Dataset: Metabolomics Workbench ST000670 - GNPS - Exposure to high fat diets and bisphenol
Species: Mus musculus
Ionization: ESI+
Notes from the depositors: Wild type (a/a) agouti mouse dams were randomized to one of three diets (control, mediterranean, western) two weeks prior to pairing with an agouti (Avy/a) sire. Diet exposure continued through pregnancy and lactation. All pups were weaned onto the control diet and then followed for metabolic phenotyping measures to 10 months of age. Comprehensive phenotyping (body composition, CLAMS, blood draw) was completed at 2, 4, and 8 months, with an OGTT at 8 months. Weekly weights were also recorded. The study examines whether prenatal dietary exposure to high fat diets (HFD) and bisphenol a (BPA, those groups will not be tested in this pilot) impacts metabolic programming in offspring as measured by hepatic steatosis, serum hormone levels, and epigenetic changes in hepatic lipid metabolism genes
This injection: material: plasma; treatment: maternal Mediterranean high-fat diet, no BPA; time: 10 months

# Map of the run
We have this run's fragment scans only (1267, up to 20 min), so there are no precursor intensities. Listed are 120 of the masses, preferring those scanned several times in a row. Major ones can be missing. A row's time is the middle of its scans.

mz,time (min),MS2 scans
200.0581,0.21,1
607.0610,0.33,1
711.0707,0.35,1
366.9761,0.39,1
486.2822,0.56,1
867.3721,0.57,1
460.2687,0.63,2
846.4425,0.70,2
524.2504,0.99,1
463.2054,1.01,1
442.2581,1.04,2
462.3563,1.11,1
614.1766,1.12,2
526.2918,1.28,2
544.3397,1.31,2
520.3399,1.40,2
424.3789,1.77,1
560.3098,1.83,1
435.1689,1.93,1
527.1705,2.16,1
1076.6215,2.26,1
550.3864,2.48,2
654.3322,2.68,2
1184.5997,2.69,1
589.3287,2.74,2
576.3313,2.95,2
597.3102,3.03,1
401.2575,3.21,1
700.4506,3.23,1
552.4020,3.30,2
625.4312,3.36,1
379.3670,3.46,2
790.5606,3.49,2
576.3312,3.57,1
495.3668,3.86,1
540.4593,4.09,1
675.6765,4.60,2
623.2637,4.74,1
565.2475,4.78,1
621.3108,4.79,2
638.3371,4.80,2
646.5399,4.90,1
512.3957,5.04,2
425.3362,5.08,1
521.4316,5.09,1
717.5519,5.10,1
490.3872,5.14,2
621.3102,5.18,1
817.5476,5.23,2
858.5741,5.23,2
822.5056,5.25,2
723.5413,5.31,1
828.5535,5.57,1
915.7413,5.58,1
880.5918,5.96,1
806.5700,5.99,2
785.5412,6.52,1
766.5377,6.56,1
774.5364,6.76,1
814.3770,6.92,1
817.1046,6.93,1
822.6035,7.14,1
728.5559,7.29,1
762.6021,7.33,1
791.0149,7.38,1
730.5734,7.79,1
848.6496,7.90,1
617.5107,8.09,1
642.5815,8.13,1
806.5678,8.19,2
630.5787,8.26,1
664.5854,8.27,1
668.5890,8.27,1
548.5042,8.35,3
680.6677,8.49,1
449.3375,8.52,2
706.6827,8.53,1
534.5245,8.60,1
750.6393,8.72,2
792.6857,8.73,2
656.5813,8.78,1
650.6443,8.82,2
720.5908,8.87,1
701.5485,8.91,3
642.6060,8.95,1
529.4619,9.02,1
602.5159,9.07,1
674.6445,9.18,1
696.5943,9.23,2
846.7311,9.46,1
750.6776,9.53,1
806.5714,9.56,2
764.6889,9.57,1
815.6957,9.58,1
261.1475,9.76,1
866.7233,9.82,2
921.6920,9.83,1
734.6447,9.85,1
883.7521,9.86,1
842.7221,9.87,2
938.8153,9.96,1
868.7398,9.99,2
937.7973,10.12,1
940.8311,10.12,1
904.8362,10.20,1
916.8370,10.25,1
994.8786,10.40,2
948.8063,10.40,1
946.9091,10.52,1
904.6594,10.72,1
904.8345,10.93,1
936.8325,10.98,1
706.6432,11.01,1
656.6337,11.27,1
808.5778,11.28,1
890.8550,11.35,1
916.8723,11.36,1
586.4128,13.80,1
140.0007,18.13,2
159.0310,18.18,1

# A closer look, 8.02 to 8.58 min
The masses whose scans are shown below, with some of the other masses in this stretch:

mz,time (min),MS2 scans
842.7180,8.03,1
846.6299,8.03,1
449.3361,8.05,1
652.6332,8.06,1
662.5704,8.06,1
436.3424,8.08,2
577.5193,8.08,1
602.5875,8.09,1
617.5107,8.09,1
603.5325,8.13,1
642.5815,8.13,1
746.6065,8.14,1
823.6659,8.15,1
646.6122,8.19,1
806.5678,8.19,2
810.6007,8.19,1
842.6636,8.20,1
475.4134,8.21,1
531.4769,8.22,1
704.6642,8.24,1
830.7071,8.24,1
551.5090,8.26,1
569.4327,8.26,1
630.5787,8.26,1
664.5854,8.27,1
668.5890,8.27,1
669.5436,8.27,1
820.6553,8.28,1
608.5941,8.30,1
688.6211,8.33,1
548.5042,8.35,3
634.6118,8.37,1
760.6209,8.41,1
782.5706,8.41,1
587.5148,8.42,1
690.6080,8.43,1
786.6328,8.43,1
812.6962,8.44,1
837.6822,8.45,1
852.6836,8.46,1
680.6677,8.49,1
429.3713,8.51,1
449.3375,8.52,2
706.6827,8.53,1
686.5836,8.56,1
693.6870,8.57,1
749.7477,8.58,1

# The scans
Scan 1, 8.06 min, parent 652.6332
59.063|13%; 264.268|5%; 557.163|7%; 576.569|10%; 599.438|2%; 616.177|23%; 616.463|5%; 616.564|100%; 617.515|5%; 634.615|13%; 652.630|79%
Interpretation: Reads as inorganic or metal-containing ion.

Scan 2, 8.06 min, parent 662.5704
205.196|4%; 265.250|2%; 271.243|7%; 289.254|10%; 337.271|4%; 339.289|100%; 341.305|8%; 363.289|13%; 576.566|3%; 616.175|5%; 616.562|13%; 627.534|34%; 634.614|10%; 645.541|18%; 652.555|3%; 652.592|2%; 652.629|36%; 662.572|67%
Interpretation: diacylglycerol; DG 18:1_20:3; C41H72O5; [M+NH4]+.
Peak assignments: 205.196 C15H25+; 271.243 C20H31+; 289.254 C20H33O+; 337.271 C21H37O3+; 339.289 C21H39O3+; 341.305 C21H41O3+; 363.289 C23H39O3+; 616.562 C40H74NO3+ loss of CH2O2; 627.534 C41H71O4+ loss of H2O + NH3; 645.541 C41H73O5+ loss of NH3; 662.572 precursor

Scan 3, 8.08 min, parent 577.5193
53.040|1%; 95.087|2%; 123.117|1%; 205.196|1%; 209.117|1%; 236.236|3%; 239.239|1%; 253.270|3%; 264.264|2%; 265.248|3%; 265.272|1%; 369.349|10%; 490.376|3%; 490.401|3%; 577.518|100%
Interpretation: Low-mass fragments fit 123.117 C9H15+, 53.040 C4H5+. Formula: undetermined. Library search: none.

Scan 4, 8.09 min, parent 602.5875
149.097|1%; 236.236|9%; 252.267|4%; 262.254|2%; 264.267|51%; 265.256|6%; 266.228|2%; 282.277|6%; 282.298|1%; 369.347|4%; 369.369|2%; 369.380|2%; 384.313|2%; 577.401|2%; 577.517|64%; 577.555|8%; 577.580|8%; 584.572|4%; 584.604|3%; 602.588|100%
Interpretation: Ion formula probably C40H76NO2+.

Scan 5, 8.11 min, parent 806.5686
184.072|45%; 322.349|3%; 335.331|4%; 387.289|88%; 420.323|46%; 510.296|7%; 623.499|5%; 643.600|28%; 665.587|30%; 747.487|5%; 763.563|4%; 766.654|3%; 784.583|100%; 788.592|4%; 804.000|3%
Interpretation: Ion formula probably C46H81NO8P+.
Peak assignments: 184.072 C5H15NO4P+; 387.289 C25H39O3+; 510.296 C27H45NO6P+; 643.600 C43H79O3+ loss of C3H2NO5P; 665.587 C45H77O3+ loss of CH4NO5P

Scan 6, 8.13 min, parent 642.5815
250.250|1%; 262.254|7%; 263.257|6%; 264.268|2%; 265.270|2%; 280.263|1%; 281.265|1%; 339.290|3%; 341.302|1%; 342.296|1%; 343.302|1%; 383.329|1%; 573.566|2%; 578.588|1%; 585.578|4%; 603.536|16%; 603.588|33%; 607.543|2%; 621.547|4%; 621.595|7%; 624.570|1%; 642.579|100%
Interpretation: Ion formula probably C40H77NNaO3+. Another ion of the same compound would help confirm this.

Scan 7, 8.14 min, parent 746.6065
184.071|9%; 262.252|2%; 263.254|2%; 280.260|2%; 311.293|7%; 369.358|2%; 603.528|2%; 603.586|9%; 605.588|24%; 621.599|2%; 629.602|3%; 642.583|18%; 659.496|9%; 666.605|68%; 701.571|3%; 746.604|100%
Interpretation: Ion formula probably C42H85NO7P+.

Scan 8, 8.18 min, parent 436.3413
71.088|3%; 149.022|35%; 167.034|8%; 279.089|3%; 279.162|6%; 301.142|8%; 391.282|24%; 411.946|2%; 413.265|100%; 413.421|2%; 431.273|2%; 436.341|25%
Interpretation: Ion formula C26H46NO4+; adduct and structure open. A better scan would help confirm this. Much of the strong signal is not assigned to this ion.

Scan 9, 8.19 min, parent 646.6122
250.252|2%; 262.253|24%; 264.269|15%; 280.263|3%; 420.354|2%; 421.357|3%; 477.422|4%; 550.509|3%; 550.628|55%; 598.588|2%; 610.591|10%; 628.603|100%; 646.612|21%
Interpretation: Ion C42H80NO3+, likely [M+H]+ of C42H79NO3; structure open. Likely class: Sphingolipids.
Peak assignments: 262.253 C18H32N+; 264.269 C18H34N+; 610.591 C42H76NO+ loss of 2 H2O; 628.603 C42H78NO2+ loss of H2O; 646.612 precursor

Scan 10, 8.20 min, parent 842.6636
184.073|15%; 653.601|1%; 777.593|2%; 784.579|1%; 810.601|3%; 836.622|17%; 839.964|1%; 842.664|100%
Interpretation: PC 40:2, C48H92NO8P, [M+H]+; phosphatidylcholine by its class-specific fragments. Only the total of carbons and double bonds is known.
Peak assignments: 184.073 C5H15NO4P+; 653.601 C41H82O3P+ loss of C7H11NO5; 842.664 precursor

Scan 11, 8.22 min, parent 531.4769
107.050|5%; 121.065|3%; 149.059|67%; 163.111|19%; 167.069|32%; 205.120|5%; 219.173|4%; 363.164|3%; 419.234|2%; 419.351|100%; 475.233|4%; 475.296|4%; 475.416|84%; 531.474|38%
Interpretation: [M+H]+ of C35H62O3; probably Irganox 1076, CCCCCCCCCCCCCCCCCCOC(=O)CCc1cc(C(C)(C)C)c(O)c(C(C)(C)C)c1 or a near isomer. Likely class: Fatty Acyls.
Peak assignments: 107.050 C7H7O+; 149.059 C9H9O2+; 163.111 C11H15O+; 167.069 C9H11O3+; 219.173 C15H23O+; 419.351 C27H47O3+ loss of C8H16; 475.416 C31H55O3+ loss of C4H8; 531.474 precursor

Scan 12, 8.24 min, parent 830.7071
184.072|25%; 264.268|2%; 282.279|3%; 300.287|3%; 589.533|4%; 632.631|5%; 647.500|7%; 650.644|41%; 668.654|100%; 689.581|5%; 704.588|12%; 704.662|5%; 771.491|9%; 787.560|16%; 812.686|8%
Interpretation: Ion C48H96NO9+, likely [M+H]+ of C48H95NO9; structure open. Likely class: Sphingolipids.
Peak assignments: 632.631 C42H82NO2+ loss of C6H14O7; 650.644 C42H84NO3+ loss of C6H12O6; 668.654 C42H86NO4+ loss of C6H10O5

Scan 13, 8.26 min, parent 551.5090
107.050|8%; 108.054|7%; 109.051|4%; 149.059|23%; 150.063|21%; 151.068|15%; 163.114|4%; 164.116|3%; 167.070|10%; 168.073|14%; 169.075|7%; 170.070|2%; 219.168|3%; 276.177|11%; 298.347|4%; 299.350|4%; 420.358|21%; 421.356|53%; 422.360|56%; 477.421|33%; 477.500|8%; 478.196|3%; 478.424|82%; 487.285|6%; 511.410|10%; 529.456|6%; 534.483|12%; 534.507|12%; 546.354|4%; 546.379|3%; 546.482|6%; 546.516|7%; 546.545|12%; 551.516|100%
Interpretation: Precursor loses NH3 to 534.483. Low-mass fragments fit 107.050 C7H7O+. Formula: undetermined. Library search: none.

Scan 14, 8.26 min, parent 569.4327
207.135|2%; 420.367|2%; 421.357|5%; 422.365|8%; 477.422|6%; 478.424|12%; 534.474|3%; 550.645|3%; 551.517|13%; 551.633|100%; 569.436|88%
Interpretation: Appears at about the same time as scan 11, and together they fit one molecule, C35H62O3, as [M+H]+ there and [M+K]+ here. So this ion is probably C35H62KO3+.

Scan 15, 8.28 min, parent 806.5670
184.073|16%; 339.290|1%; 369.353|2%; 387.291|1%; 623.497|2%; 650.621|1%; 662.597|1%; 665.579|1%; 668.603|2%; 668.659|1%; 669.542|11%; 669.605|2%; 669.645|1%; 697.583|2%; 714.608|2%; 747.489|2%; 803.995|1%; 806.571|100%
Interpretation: Likely the lipid PC 38:6 (C46H80NO8P, [M+H]+).
Peak assignments: 184.073 C5H15NO4P+; 369.353 C27H45+; 387.291 C25H39O3+; 650.621 C45H80NO+ loss of CHO7P; 714.608 C45H80NO5+ loss of CHO3P; 806.571 precursor

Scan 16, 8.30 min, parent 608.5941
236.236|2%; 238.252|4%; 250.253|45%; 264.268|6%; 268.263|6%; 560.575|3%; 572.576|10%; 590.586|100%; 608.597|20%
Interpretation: Ion C39H78NO3+, likely [M+H]+ of C39H77NO3; structure open. Likely class: Sphingolipids.
Peak assignments: 250.253 C17H32N+; 264.268 C18H34N+; 268.263 C17H34NO+; 572.576 C39H74NO+ loss of 2 H2O; 590.586 C39H76NO2+ loss of H2O; 608.597 precursor

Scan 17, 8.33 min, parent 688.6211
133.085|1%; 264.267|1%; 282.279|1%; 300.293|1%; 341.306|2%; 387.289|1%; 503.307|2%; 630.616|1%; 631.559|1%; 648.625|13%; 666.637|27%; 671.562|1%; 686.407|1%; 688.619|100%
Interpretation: Reads as inorganic or metal-containing ion.

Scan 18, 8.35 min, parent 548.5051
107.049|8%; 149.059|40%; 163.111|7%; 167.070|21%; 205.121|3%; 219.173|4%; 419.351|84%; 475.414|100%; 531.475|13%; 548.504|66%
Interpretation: [M+NH4]+ of C35H62O3; probably Irganox 1076, CCCCCCCCCCCCCCCCCCOC(=O)CCc1cc(C(C)(C)C)c(O)c(C(C)(C)C)c1 or a near isomer. Likely class: Fatty Acyls.
Peak assignments: 107.049 C7H7O+; 149.059 C9H9O2+; 163.111 C11H15O+; 167.070 C9H11O3+; 419.351 C27H47O3+ loss of C8H19N; 475.414 C31H55O3+ loss of C4H11N; 531.475 C35H63O3+ loss of NH3; 548.504 precursor

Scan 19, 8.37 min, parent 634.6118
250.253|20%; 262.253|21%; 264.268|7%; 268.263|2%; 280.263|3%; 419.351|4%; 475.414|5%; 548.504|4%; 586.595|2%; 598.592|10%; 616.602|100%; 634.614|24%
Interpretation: Ion C41H80NO3+, likely [M+H]+ of C41H79NO3; structure open.
Peak assignments: 250.253 C17H32N+; 262.253 C18H32N+; 264.268 C18H34N+; 598.592 C41H76NO+ loss of 2 H2O; 616.602 C41H78NO2+ loss of H2O; 634.614 precursor

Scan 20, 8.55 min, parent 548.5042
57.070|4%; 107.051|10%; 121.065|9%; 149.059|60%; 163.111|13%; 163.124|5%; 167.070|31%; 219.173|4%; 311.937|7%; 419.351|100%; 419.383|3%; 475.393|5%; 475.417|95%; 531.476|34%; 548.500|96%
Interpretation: [M+NH4]+ of C35H62O3; probably Irganox 1076, CCCCCCCCCCCCCCCCCCOC(=O)CCc1cc(C(C)(C)C)c(O)c(C(C)(C)C)c1 or a near isomer. Likely class: Fatty Acyls.
Peak assignments: 57.070 C4H9+; 121.065 C8H9O+; 149.059 C9H9O2+; 163.111 C11H15O+; 167.070 C9H11O3+; 419.351 C27H47O3+ loss of C8H19N; 475.417 C31H55O3+ loss of C4H11N; 531.476 C35H63O3+ loss of NH3; 548.500 precursor

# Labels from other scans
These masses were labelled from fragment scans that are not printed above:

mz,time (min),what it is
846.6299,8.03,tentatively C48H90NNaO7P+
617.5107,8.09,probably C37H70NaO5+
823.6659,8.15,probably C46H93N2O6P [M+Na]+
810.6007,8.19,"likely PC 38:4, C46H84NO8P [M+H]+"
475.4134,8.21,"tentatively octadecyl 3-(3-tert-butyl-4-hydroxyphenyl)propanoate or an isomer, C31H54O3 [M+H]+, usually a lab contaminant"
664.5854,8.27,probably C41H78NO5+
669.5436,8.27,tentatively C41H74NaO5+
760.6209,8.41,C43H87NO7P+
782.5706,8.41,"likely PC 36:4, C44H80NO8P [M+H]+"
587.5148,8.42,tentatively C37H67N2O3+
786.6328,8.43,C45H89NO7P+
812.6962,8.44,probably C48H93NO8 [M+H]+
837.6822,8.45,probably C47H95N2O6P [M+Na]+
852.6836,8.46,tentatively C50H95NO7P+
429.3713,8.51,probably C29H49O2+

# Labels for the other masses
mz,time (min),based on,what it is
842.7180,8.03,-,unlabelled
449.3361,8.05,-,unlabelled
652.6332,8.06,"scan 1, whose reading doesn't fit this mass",unlabelled
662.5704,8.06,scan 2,"DG 18:1_20:3, C41H72O5 [M+NH4]+"
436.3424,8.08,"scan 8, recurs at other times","probably C26H46NO4+ (the spectrum may be mixed) (perhaps background, or a peak's tail)"
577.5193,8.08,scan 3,unlabelled
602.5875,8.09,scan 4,tentatively C40H76NO2+
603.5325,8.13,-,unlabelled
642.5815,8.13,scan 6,tentatively C40H77NNaO3+
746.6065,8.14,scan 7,tentatively C42H85NO7P+
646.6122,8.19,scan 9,probably C42H79NO3 [M+H]+
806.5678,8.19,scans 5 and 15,"likely PC 38:6, C46H80NO8P [M+H]+"
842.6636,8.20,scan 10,"PC 40:2, C48H92NO8P [M+H]+"
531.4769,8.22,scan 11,"likely Irganox 1076 or an isomer, C35H62O3 [M+H]+, usually a lab contaminant"
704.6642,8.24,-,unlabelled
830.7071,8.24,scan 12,probably C48H95NO9 [M+H]+
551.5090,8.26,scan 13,unlabelled
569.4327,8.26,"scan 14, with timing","probably [M+K]+ of the molecule that gives 531.4769 (likely Irganox 1076 or an isomer), usually a lab contaminant"
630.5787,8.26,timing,probably [M+Na]+ of the molecule that gives 608.5941 (C39H77NO3)
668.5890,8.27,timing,probably [M+Na]+ of the molecule that gives 646.6122 (C42H79NO3)
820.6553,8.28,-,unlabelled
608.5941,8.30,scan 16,probably C39H77NO3 [M+H]+
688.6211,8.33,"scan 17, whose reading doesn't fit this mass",unlabelled
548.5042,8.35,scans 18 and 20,"likely Irganox 1076 or an isomer, C35H62O3 [M+NH4]+, usually a lab contaminant"
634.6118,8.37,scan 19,probably C41H79NO3 [M+H]+
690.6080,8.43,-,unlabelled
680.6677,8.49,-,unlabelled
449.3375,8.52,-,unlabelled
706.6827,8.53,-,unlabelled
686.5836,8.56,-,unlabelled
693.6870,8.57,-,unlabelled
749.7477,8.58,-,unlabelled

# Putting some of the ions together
- At 8.19 min, 2 masses probably come from one molecule, C42H79NO3: 646.6122 [M+H]+ and 668.5890 [M+Na]+.
- At 8.22 min, 2 masses probably come from one molecule, likely Irganox 1076 or an isomer (C35H62O3), usually a lab contaminant: 531.4769 [M+H]+ and 569.4327 [M+K]+.
- At 8.30 min, 2 masses probably come from one molecule, C39H77NO3: 608.5941 [M+H]+ and 630.5787 [M+Na]+.